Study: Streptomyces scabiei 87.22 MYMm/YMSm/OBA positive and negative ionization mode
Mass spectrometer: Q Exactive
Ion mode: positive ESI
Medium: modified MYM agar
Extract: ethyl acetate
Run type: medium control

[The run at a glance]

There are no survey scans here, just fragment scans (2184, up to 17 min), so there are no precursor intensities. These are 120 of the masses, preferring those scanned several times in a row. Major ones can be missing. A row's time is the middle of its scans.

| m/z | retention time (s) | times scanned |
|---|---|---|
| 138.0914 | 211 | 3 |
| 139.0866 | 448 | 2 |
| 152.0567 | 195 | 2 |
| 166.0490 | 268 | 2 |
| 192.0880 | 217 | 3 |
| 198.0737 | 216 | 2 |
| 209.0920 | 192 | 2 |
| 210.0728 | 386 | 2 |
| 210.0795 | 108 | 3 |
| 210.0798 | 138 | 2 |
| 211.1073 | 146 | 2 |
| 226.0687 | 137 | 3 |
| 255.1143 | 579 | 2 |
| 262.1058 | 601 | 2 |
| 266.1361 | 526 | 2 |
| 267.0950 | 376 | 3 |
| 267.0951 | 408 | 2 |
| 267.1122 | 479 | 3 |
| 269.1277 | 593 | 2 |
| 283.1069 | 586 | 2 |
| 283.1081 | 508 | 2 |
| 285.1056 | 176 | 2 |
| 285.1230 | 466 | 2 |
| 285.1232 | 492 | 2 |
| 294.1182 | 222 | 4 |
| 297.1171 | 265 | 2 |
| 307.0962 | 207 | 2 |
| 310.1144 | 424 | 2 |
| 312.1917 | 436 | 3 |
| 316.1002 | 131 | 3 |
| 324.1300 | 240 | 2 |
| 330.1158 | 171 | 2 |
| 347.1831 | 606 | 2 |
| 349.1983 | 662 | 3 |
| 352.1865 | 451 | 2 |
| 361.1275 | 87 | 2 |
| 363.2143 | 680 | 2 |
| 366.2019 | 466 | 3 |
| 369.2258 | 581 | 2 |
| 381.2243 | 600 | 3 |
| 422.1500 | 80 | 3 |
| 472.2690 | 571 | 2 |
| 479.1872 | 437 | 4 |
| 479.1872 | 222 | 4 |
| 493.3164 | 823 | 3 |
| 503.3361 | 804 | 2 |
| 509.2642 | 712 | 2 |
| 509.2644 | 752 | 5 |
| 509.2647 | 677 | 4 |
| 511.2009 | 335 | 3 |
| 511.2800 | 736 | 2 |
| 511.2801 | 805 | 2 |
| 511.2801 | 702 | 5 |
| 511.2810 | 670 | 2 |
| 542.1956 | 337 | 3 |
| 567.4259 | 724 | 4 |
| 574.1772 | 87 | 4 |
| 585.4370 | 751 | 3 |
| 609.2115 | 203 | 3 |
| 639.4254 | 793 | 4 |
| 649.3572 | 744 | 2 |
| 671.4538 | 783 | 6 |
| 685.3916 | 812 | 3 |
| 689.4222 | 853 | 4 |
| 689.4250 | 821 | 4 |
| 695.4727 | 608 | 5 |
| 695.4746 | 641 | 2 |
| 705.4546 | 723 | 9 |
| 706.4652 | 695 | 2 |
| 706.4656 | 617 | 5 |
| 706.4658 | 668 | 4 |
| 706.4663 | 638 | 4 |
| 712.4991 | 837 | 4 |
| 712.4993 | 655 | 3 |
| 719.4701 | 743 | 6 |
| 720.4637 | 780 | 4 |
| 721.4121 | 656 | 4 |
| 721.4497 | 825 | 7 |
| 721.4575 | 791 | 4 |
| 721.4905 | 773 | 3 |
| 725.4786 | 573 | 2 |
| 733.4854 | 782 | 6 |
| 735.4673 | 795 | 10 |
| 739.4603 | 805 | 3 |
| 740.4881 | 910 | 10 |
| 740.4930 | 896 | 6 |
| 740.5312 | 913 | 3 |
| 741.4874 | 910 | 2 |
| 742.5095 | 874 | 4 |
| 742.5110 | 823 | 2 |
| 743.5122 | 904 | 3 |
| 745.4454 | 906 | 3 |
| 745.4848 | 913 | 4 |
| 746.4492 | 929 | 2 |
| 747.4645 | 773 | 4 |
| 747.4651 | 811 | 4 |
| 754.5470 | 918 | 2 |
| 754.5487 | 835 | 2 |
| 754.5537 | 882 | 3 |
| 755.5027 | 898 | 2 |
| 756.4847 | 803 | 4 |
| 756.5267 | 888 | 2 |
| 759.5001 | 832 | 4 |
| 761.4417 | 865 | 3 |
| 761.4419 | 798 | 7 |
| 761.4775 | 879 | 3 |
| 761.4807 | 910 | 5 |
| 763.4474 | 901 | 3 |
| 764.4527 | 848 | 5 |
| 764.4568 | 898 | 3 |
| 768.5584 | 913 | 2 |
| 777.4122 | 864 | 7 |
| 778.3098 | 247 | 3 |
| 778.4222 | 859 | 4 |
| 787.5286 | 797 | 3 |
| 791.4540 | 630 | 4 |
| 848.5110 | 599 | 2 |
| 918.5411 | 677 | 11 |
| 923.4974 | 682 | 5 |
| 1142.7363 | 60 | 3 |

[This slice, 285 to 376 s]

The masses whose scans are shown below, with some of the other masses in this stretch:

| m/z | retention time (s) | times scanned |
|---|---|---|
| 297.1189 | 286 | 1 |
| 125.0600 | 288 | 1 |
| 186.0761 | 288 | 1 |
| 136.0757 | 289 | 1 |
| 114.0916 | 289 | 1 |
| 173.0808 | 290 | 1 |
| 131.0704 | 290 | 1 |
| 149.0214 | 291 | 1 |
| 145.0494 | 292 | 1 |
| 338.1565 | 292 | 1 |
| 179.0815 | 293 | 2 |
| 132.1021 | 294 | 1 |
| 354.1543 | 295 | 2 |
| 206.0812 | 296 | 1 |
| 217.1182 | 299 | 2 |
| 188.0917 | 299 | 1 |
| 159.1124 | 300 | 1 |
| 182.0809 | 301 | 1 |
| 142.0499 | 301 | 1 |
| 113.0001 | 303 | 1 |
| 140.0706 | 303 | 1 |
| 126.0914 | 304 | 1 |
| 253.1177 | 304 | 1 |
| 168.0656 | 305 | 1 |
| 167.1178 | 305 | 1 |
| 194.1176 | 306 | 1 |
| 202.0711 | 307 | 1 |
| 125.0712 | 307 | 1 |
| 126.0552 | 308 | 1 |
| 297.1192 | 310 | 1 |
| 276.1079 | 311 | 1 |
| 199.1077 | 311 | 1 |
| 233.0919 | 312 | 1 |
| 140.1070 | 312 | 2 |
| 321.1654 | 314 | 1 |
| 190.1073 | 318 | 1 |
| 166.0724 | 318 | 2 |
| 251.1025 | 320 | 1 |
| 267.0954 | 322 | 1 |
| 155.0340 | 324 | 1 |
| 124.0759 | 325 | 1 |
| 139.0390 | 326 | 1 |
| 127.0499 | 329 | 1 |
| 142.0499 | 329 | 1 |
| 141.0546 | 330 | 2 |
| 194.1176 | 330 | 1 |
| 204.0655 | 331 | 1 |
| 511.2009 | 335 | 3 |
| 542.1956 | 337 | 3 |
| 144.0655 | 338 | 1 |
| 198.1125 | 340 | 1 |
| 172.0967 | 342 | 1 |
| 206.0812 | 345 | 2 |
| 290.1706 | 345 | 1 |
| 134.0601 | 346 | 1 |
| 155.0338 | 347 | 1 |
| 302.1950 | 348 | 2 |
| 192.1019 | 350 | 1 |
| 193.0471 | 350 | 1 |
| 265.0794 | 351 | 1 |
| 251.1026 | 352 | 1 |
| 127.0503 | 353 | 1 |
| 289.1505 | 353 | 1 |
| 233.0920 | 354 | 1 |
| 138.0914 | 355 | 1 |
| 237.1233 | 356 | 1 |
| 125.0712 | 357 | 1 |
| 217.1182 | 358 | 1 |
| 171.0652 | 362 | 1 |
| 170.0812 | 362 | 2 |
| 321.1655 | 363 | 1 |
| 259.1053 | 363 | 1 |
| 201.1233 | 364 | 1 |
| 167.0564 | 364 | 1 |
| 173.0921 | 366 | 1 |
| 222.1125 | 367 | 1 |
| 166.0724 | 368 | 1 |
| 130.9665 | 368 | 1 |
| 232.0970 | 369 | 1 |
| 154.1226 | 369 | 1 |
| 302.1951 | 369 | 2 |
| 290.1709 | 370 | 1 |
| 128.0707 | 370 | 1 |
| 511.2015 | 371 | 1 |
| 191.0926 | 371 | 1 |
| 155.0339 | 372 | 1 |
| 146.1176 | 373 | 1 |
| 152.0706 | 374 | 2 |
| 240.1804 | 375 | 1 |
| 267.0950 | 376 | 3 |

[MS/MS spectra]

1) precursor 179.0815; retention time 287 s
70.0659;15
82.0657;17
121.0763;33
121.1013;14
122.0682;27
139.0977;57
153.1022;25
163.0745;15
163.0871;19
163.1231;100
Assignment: Composition C9H11N2O2+; not identified further. This scan alone may not settle the call. Much of the strong signal is not assigned to this ion.

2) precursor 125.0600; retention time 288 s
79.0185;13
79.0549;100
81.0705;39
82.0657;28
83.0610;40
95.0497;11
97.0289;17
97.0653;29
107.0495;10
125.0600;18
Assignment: C7H9O2+; most likely C7H8O2 as [M+H]+. No structure assigned. Confidence 0.74.
Assigned peaks:
  125.0600 = C7H9O2+ (precursor)
  107.0495 = C7H7O+ (H2O lost)
  97.0653 = C6H9O+ (CO lost)
  97.0289 = C5H5O2+ (C2H4 lost)
  95.0497 = C6H7O+ (CH2O lost)
  81.0705 = C6H9+ (CO2 lost)
  79.0549 = C6H7+ (CH2O2 lost)
  79.0185 = C5H3O+ (C2H6O lost)

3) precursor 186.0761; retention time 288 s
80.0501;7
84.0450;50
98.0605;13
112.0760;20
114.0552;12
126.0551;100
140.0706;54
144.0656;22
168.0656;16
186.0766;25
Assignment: Composition C8H12NO4+; not identified further. Confidence 1.00.
Structure candidates, most likely first:
  6% CC(=O)NC1C2OCC(O2)C(O)C1O as [M+H-H2O]+
  5% N-acetylglucosamine, CC(=O)NC1C(O)OC(CO)C(O)C1O as [M+H-2H2O]+
  3% CC(=O)NC1=CC(O)C(CO)OC1O as [M+H-H2O]+
  86% something else
Assigned peaks:
  186.0766 = C8H12NO4+ (precursor)
  168.0656 = C8H10NO3+ (H2O lost)
  144.0656 = C6H10NO3+ (C2H2O lost)
  140.0706 = C7H10NO2+ (CH2O2 lost)
  126.0551 = C6H8NO2+ (C2H4O2 lost)
  114.0552 = C5H8NO2+ (C3H4O2 lost)
  112.0760 = C6H10NO+ (C2H2O3 lost)
  98.0605 = C5H8NO+ (C3H4O3 lost)
  84.0450 = C4H6NO+
  80.0501 = C5H6N+

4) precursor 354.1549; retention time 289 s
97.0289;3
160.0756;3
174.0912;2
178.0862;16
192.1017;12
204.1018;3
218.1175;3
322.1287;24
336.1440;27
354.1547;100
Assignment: Composition C17H24NO7+; not identified further. Confidence 0.99.
Assigned peaks:
  354.1547 = C17H24NO7+ (precursor)
  336.1440 = C17H22NO6+ (H2O lost)
  322.1287 = C16H20NO6+ (CH4O lost)
  218.1175 = C13H16NO2+
  204.1018 = C12H14NO2+
  192.1017 = C11H14NO2+
  178.0862 = C10H12NO2+
  174.0912 = C11H12NO+
  160.0756 = C10H10NO+
  97.0289 = C5H5O2+

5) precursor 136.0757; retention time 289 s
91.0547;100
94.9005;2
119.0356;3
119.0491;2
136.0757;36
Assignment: Composition C8H10NO+; not identified further. Confidence 1.00.
Assigned peaks:
  136.0757 = C8H10NO+ (precursor)
  91.0547 = C7H7+ (CH3NO lost)

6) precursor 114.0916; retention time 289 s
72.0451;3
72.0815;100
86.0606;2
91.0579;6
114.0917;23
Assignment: Tentative composition C6H12NO+. Confidence 0.86.
Structure candidates for C6H11NO [M+H]+, most likely first:
  20% N-cyclopropyl-N-methylacetamide, CC(=O)N(C)C1CC1
  6% 1-(2,2-dimethylaziridin-1-yl)ethanone, CC(=O)N1CC1(C)C
  4% N-acetylpyrrolidine, CC(=O)N1CCCC1
  70% something else
Assigned peaks:
  114.0917 = C6H12NO+ (precursor)
  72.0815 = C4H10N+ (C2H2O lost)

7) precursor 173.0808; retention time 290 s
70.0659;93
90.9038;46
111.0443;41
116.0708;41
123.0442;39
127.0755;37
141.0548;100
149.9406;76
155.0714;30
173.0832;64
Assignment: Neutral losses: H2O to 155.0714, CH4O to 141.0548, CH2O2 to 127.0755. Fragments with one fitting formula: 141.0548 C7H9O3+, 127.0755 C7H11O2+, 116.0708 C5H10NO2+, 111.0443 C6H7O2+.

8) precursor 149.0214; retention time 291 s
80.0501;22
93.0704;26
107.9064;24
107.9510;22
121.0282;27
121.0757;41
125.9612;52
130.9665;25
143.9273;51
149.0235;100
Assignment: Tentative composition C8H5O3+.

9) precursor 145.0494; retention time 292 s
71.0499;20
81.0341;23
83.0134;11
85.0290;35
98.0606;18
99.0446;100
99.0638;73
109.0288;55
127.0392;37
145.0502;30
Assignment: Composition C6H9O4+; not identified further. Confidence 1.00.
Assigned peaks:
  145.0502 = C6H9O4+ (precursor)
  127.0392 = C6H7O3+ (H2O lost)
  109.0288 = C6H5O2+ (2 H2O lost)
  99.0446 = C5H7O2+ (CH2O2 lost)
  85.0290 = C4H5O2+ (C2H4O2 lost)
  83.0134 = C4H3O2+ (C2H6O2 lost)
  81.0341 = C5H5O+ (CH2O2 + H2O lost)
  71.0499 = C4H7O+ (C2H2O3 lost)

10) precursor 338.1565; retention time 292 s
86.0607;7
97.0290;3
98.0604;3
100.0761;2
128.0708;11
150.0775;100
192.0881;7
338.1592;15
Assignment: C13H20N7O4+; most likely C13H19N7O4 as [M+H]+. No structure assigned. Confidence 0.82.
Assigned peaks:
  338.1592 = C13H20N7O4+ (precursor)
  192.0881 = C8H10N5O+
  150.0775 = C6H8N5+
  128.0708 = C6H10NO2+
  86.0607 = C4H8NO+

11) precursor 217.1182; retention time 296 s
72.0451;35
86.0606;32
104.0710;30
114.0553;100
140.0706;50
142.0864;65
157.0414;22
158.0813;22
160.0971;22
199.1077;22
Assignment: C9H17N2O4+; most likely C9H16N2O4 as [M+H]+. No structure assigned. Confidence 0.95.
Structure candidates for C9H16N2O4 [M+H]+, most likely first:
  16% 4-(3-acetamidopropanoylamino)butanoic acid, CC(=O)NCCC(=O)NCCCC(=O)O (in silico)
  5% 4-(2-acetamidopropanoylamino)butanoic acid, CC(=O)NC(C)C(=O)NCCCC(=O)O
  79% something else
Assigned peaks:
  199.1077 = C9H15N2O3+ (H2O lost)
  160.0971 = C7H14NO3+ (C2H3NO lost)
  158.0813 = C7H12NO3+ (C2H5NO lost)
  142.0864 = C7H12NO2+ (C2H5NO2 lost)
  140.0706 = C7H10NO2+ (C2H7NO2 lost)
  114.0553 = C5H8NO2+
  104.0710 = C4H10NO2+
  86.0606 = C4H8NO+
  72.0451 = C3H6NO+

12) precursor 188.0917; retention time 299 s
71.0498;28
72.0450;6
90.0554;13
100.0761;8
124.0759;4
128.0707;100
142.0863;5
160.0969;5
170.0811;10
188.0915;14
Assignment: C8H14NO4+; most likely C8H13NO4 as [M+H]+. No structure assigned. Confidence 0.75.
Assigned peaks:
  188.0915 = C8H14NO4+ (precursor)
  170.0811 = C8H12NO3+ (H2O lost)
  160.0969 = C7H14NO3+ (CO lost)
  142.0863 = C7H12NO2+ (CH2O2 lost)
  128.0707 = C6H10NO2+ (C2H4O2 lost)
  124.0759 = C7H10NO+ (CH2O2 + H2O lost)
  100.0761 = C5H10NO+ (C3H4O3 lost)
  90.0554 = C3H8NO2+ (C5H6O2 lost)
  72.0450 = C3H6NO+
  71.0498 = C4H7O+

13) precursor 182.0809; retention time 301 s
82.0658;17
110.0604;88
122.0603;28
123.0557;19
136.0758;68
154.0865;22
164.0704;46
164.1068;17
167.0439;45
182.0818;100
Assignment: C9H12NO3+; most likely C9H11NO3 as [M+H]+. No structure assigned. Confidence 0.84.
Assigned peaks:
  182.0818 = C9H12NO3+ (precursor)
  164.0704 = C9H10NO2+ (H2O lost)
  154.0865 = C8H12NO2+ (CO lost)
  136.0758 = C8H10NO+ (CH2O2 lost)
  122.0603 = C7H8NO+ (C2H4O2 lost)
  110.0604 = C6H8NO+ (C3H4O2 lost)
  82.0658 = C5H8N+

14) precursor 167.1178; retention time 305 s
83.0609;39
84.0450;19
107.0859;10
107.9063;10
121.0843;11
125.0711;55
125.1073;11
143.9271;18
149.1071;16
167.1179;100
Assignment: C9H15N2O+; most likely C9H14N2O as [M+H]+. No structure assigned. Confidence 0.72.
Assigned peaks:
  167.1179 = C9H15N2O+ (precursor)
  149.1071 = C9H13N2+ (H2O lost)
  125.1073 = C7H13N2+ (C2H2O lost)
  125.0711 = C6H9N2O+ (C3H6 lost)
  107.0859 = C8H11+ (CH4N2O lost)
  84.0450 = C4H6NO+ (C5H9N lost)
  83.0609 = C4H7N2+ (C5H8O lost)

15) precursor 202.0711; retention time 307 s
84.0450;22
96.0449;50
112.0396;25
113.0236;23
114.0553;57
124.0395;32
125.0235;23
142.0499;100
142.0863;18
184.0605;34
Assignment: Composition C8H12NO5+; not identified further. Confidence 1.00.
Structure candidates, most likely first:
  22% CC(=O)NC1C(=O)OC(CO)C(O)C1O as [M+H-H2O]+
  12% CC(=O)NC1=CC(O)C(CO)OC1=O as [M+H]+
  5% CC(=O)NC1C2OCC(O2)C2OC12O as [M+H]+
  61% something else
Assigned peaks:
  184.0605 = C8H10NO4+ (H2O lost)
  142.0499 = C6H8NO3+ (C2H4O2 lost)
  125.0235 = C6H5O3+ (C2H7NO2 lost)
  124.0395 = C6H6NO2+ (C2H6O3 lost)
  114.0553 = C5H8NO2+ (C3H4O3 lost)
  113.0236 = C5H5O3+ (C3H7NO2 lost)
  112.0396 = C5H6NO2+ (C3H6O3 lost)
  96.0449 = C5H6NO+
  84.0450 = C4H6NO+

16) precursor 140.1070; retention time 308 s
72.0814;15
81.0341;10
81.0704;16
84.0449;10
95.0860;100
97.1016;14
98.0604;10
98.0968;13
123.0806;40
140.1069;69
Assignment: Composition C8H14NO+; not identified further. Confidence 1.00.
Assigned peaks:
  140.1069 = C8H14NO+ (precursor)
  123.0806 = C8H11O+ (NH3 lost)
  98.0968 = C6H12N+ (C2H2O lost)
  98.0604 = C5H8NO+ (C3H6 lost)
  97.1016 = C7H13+ (HNCO lost)
  95.0860 = C7H11+ (CH3NO lost)
  84.0449 = C4H6NO+ (C4H8 lost)
  81.0704 = C6H9+ (C2H5NO lost)
  81.0341 = C5H5O+ (C3H9N lost)
  72.0814 = C4H10N+ (C4H4O lost)

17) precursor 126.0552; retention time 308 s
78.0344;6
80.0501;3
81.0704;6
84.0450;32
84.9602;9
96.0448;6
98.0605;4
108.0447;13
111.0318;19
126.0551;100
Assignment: Composition C6H8NO2+; not identified further. Confidence 0.95.
Assigned peaks:
  126.0551 = C6H8NO2+ (precursor)
  111.0318 = C5H5NO2+•
  108.0447 = C6H6NO+ (H2O lost)
  98.0605 = C5H8NO+ (CO lost)
  96.0448 = C5H6NO+ (CH2O lost)
  84.0450 = C4H6NO+ (C2H2O lost)
  80.0501 = C5H6N+ (CH2O2 lost)
  78.0344 = C5H4N+ (CH4O2 lost)

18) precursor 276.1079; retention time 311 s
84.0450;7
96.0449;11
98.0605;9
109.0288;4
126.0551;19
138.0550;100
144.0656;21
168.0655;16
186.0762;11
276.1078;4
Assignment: Composition C11H18NO7+; not identified further. Confidence 1.00.
Assigned peaks:
  276.1078 = C11H18NO7+ (precursor)
  186.0762 = C8H12NO4+ (C3H6O3 lost)
  168.0655 = C8H10NO3+
  144.0656 = C6H10NO3+
  138.0550 = C7H8NO2+
  126.0551 = C6H8NO2+
  109.0288 = C6H5O2+
  98.0605 = C5H8NO+
  96.0449 = C5H6NO+
  84.0450 = C4H6NO+

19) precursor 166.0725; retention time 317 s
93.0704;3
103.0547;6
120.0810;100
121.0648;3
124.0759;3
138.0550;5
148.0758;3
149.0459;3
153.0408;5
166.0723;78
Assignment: Tentative composition C6H8N5O+.

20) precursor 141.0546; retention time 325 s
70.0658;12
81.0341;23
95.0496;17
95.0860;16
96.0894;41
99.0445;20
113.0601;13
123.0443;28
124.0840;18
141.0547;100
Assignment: Neutral losses: H2O to 123.0443, C2H2O to 99.0445, CH2O2 to 95.0496, C2H4O2 to 81.0341. Fragments with one fitting formula: 123.0443 C7H7O2+, 113.0601 C6H9O2+, 99.0445 C5H7O2+, 95.0496 C6H7O+, 81.0341 C5H5O+.

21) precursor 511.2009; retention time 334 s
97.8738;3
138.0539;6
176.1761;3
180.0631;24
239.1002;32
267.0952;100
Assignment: Tentative composition C20H32N4NaO10+. Confidence 0.56.
Assigned peaks:
  267.0952 = C10H16N2NaO5+
  239.1002 = C9H16N2NaO4+
  180.0631 = C7H11NNaO3+

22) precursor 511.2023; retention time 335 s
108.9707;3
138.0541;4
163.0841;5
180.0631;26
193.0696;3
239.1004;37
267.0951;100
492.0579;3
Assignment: Tentative composition C20H32N4NaO10+. Confidence 0.56.
Assigned peaks:
  267.0951 = C10H16N2NaO5+
  239.1004 = C9H16N2NaO4+
  180.0631 = C7H11NNaO3+
  163.0841 = C7H12N2NaO+

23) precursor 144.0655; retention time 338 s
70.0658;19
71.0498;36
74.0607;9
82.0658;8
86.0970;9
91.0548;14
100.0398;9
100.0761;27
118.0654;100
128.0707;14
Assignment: Composition C6H10NO3+; not identified further. Much of the strong signal is not assigned to this ion.

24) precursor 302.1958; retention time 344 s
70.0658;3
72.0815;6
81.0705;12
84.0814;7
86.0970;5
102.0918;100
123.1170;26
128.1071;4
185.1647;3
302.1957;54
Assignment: [M+H]+ of C15H27NO5; a weak lead is CC1(C)CC(OC(=O)CCC(=O)O)CC(C)(C)N1CCO or something close to it. Confidence 0.52.
Structure candidates for C15H27NO5 [M+H]+, most likely first:
  33% CC1(C)CC(OC(=O)CCC(=O)O)CC(C)(C)N1CCO
  7% CC1(C)CC(O)CC(C)(C)N1CCOC(=O)CCC(=O)O
  3% CCON1C(C)(C)CC(OC(=O)CCC(=O)O)CC1(C)C
  57% something else
Assigned peaks:
  302.1957 = C15H28NO5+ (precursor)
  128.1071 = C7H14NO+
  123.1170 = C9H15+
  102.0918 = C5H12NO+
  86.0970 = C5H12N+
  84.0814 = C5H10N+
  81.0705 = C6H9+
  72.0815 = C4H10N+

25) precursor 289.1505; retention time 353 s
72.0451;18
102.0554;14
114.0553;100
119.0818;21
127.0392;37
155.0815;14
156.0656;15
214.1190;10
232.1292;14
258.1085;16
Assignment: C11H21N4O5+; most likely C11H20N4O5 as [M+H]+. No structure assigned. Confidence 0.71.
Assigned peaks:
  258.1085 = C10H16N3O5+ (CH5N lost)
  232.1292 = C9H18N3O4+ (C2H3NO lost)
  214.1190 = C9H16N3O3+ (C2H5NO2 lost)
  156.0656 = C7H10NO3+
  155.0815 = C7H11N2O2+
  127.0392 = C6H7O3+
  119.0818 = C4H11N2O2+
  114.0553 = C5H8NO2+
  102.0554 = C4H8NO2+
  72.0451 = C3H6NO+

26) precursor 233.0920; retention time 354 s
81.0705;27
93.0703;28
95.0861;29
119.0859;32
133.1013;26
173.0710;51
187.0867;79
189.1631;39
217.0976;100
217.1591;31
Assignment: Tentative composition C12H13N2O3+. Confidence 0.65.
Assigned peaks:
  187.0867 = C11H11N2O+ (CH2O2 lost)
  173.0710 = C10H9N2O+ (C2H4O2 lost)
  133.1013 = C10H13+ (C2N2O3 lost)
  119.0859 = C9H11+
  93.0703 = C7H9+
  81.0705 = C6H9+

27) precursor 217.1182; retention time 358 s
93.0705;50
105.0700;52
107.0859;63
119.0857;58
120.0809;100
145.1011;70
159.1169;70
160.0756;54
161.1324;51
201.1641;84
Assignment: Composition C9H17N2O4+; not identified further. This scan alone may not settle the call. Much of the strong signal is not assigned to this ion.

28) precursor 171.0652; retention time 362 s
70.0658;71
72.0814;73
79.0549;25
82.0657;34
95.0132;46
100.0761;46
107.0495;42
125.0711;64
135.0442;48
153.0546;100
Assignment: Neutral losses: H2O to 153.0546, 2 H2O to 135.0442, CH2O2 + H2O to 107.0495. Fragments with one fitting formula: 153.0546 C8H9O3+, 125.0711 C6H9N2O+, 107.0495 C7H7O+, 95.0132 C5H3O2+, 79.0549 C6H7+.

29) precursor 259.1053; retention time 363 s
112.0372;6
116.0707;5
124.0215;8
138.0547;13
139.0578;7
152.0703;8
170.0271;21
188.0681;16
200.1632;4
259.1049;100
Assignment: C12H16N2NaO3+; most likely C12H16N2O3 as [M+Na]+. No structure assigned. Another ion of the same compound would help confirm this. Confidence 0.93.
Assigned peaks:
  259.1049 = C12H16N2NaO3+ (precursor)
  188.0681 = C9H11NNaO2+ (C3H5NO lost)
  152.0703 = C8H10NO2+
  138.0547 = C7H8NO2+
  116.0707 = C5H10NO2+
  112.0372 = C3H7NNaO2+

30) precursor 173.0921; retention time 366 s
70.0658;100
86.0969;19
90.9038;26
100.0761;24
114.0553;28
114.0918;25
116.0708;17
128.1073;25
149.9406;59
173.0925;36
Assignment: C7H13N2O3+; most likely C7H12N2O3 as [M+H]+. No structure assigned. Confidence 0.78.
Assigned peaks:
  173.0925 = C7H13N2O3+ (precursor)
  116.0708 = C5H10NO2+ (C2H3NO lost)
  114.0918 = C6H12NO+ (CHNO2 lost)
  114.0553 = C5H8NO2+ (C2H5NO lost)
  100.0761 = C5H10NO+ (C2H3NO2 lost)
  86.0969 = C5H12N+ (C2HNO3 lost)
  70.0658 = C4H8N+

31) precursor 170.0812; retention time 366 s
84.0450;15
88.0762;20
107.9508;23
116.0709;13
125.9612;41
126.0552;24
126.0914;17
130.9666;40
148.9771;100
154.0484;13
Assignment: Tentative composition C8H12NO3+. Much of the strong signal is not assigned to this ion.

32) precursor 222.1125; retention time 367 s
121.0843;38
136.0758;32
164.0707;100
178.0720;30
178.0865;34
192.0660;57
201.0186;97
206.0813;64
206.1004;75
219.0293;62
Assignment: Tentative composition C12H16NO3+. Confidence 0.65.
Assigned peaks:
  206.0813 = C11H12NO3+ (CH4 lost)
  192.0660 = C10H10NO3+ (C2H6 lost)
  178.0865 = C10H12NO2+ (C2H4O lost)
  164.0707 = C9H10NO2+ (C3H6O lost)
  136.0758 = C8H10NO+ (C4H6O2 lost)

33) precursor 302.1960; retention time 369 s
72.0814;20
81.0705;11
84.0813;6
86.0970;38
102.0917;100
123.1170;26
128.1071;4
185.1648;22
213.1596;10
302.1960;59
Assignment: C15H28NO5+; most likely C15H27NO5 as [M+H]+. No structure assigned. Confidence 0.70.
Structure candidates for C15H27NO5 [M+H]+, most likely first:
  18% CC1(C)CC(OC(=O)CCC(=O)O)CC(C)(C)N1CCO
  5% CCON1C(C)(C)CC(OC(=O)CCC(=O)O)CC1(C)C
  77% something else
Assigned peaks:
  302.1960 = C15H28NO5+ (precursor)
  128.1071 = C7H14NO+
  123.1170 = C9H15+
  102.0917 = C5H12NO+
  86.0970 = C5H12N+
  84.0813 = C5H10N+
  81.0705 = C6H9+
  72.0814 = C4H10N+

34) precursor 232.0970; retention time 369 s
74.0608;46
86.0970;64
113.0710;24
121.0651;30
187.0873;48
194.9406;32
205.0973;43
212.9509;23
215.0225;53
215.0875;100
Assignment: Fragments with one fitting formula: 121.0651 C8H9O+, 113.0710 C5H9N2O+, 86.0970 C5H12N+. Commonly read as 86.0970 (leucine or isoleucine immonium), though other structures fit.

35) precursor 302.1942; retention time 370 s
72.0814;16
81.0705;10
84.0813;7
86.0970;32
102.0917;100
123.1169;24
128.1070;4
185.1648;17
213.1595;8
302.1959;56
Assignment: C15H28NO5+; most likely C15H27NO5 as [M+H]+. No structure assigned. Confidence 0.70.
Structure candidates for C15H27NO5 [M+H]+, most likely first:
  18% CC1(C)CC(OC(=O)CCC(=O)O)CC(C)(C)N1CCO
  5% CCON1C(C)(C)CC(OC(=O)CCC(=O)O)CC1(C)C
  77% something else
Assigned peaks:
  302.1959 = C15H28NO5+ (precursor)
  128.1070 = C7H14NO+
  123.1169 = C9H15+
  102.0917 = C5H12NO+
  86.0970 = C5H12N+
  84.0813 = C5H10N+
  81.0705 = C6H9+
  72.0814 = C4H10N+

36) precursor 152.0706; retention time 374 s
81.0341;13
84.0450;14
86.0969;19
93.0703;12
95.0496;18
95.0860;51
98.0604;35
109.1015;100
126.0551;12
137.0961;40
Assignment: Composition C8H10NO2+; not identified further. Much of the strong signal is not assigned to this ion.

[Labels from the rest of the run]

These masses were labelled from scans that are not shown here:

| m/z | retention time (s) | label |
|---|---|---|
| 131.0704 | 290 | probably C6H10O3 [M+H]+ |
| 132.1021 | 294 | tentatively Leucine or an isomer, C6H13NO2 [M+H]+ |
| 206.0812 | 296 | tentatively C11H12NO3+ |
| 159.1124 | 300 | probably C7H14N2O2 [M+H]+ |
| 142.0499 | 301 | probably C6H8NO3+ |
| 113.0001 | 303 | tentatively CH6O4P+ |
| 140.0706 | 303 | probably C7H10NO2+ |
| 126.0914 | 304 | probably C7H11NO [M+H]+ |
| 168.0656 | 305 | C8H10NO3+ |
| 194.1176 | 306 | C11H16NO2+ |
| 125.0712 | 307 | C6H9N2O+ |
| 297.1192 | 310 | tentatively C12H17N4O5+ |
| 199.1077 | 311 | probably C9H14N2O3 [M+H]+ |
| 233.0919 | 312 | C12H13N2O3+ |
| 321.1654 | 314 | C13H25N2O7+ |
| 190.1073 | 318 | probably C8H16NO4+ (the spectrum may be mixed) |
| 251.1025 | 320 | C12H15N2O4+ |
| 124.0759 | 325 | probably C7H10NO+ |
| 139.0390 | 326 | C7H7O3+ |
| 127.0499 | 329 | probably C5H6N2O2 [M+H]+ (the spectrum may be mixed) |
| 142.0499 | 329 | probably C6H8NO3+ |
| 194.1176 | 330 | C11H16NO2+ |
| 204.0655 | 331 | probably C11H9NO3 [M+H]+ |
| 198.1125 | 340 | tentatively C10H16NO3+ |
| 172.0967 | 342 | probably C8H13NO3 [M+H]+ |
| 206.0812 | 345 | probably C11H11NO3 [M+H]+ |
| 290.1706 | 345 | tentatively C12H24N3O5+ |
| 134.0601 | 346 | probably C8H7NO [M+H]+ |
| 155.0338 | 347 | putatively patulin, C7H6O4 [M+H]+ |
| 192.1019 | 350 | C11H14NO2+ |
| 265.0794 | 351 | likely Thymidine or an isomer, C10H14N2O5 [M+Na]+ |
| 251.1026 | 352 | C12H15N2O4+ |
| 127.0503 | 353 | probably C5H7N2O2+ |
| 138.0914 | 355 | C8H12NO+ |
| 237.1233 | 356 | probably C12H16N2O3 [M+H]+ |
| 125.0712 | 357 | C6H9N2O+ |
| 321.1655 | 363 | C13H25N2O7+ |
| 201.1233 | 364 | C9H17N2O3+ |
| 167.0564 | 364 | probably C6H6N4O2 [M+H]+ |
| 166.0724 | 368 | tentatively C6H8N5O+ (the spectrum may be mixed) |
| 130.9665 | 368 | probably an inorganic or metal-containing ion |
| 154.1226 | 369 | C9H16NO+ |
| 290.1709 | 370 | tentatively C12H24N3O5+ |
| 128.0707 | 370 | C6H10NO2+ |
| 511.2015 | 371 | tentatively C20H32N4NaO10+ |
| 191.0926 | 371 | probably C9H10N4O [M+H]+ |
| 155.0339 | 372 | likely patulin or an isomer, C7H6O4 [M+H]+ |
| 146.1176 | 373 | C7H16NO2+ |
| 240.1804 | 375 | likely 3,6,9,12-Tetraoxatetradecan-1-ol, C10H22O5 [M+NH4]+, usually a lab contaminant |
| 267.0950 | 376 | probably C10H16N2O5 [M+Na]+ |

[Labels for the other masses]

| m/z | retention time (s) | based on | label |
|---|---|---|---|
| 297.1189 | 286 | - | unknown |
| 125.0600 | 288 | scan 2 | probably C7H8O2 [M+H]+ |
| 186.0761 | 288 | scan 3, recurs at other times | C8H12NO4+ (perhaps background, or a peak's tail) |
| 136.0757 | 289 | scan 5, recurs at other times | C8H10NO+ (perhaps background, or a peak's tail) |
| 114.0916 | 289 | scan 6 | tentatively C6H12NO+ |
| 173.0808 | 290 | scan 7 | unknown |
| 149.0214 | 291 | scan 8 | tentatively C8H5O3+ |
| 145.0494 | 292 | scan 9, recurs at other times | C6H9O4+ (perhaps background, or a peak's tail) |
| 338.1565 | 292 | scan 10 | probably C13H19N7O4 [M+H]+ |
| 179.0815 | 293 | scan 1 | probably C9H11N2O2+ (the spectrum may be mixed) |
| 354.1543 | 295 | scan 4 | C17H24NO7+ |
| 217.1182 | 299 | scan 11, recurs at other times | probably C9H16N2O4 [M+H]+ (perhaps background, or a peak's tail) |
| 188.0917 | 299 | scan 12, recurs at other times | probably C8H13NO4 [M+H]+ (perhaps background, or a peak's tail) |
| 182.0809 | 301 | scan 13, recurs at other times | probably C9H11NO3 [M+H]+ (perhaps background, or a peak's tail) |
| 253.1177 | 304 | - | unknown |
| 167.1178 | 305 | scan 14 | probably C9H14N2O [M+H]+ |
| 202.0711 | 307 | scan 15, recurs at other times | C8H12NO5+ (perhaps background, or a peak's tail) |
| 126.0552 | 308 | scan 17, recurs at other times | C6H8NO2+ (perhaps background, or a peak's tail) |
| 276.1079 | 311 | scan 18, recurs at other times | C11H18NO7+ (perhaps background, or a peak's tail) |
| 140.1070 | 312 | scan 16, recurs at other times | C8H14NO+ (perhaps background, or a peak's tail) |
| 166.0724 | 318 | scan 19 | tentatively C6H8N5O+ |
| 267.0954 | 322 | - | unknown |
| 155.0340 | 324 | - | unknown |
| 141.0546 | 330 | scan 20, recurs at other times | unknown (perhaps background, or a peak's tail) |
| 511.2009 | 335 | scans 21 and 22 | tentatively C20H32N4NaO10+ |
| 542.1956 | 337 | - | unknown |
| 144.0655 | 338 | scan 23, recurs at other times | probably C6H10NO3+ (the spectrum may be mixed) (perhaps background, or a peak's tail) |
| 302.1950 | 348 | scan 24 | tentatively CC1(C)CC(OC(=O)CCC(=O)O)CC(C)(C)N1CCO or an isomer, C15H27NO5 [M+H]+, usually a lab contaminant |
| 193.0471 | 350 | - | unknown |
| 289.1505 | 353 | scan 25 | probably C11H20N4O5 [M+H]+ |
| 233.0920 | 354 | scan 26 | tentatively C12H13N2O3+ |
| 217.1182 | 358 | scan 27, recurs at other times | probably C9H17N2O4+ (the spectrum may be mixed) (perhaps background, or a peak's tail) |
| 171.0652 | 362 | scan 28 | unknown |
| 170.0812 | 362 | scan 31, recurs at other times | tentatively C8H12NO3+ (the spectrum may be mixed) (perhaps background, or a peak's tail) |
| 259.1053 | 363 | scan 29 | probably C12H16N2O3 [M+Na]+ |
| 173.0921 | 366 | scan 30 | probably C7H12N2O3 [M+H]+ |
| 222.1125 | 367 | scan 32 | tentatively C12H16NO3+ |
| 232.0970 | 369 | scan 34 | unknown |
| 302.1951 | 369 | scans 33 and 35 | probably C15H27NO5 [M+H]+ |
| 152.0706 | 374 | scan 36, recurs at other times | probably C8H10NO2+ (the spectrum may be mixed) (perhaps background, or a peak's tail) |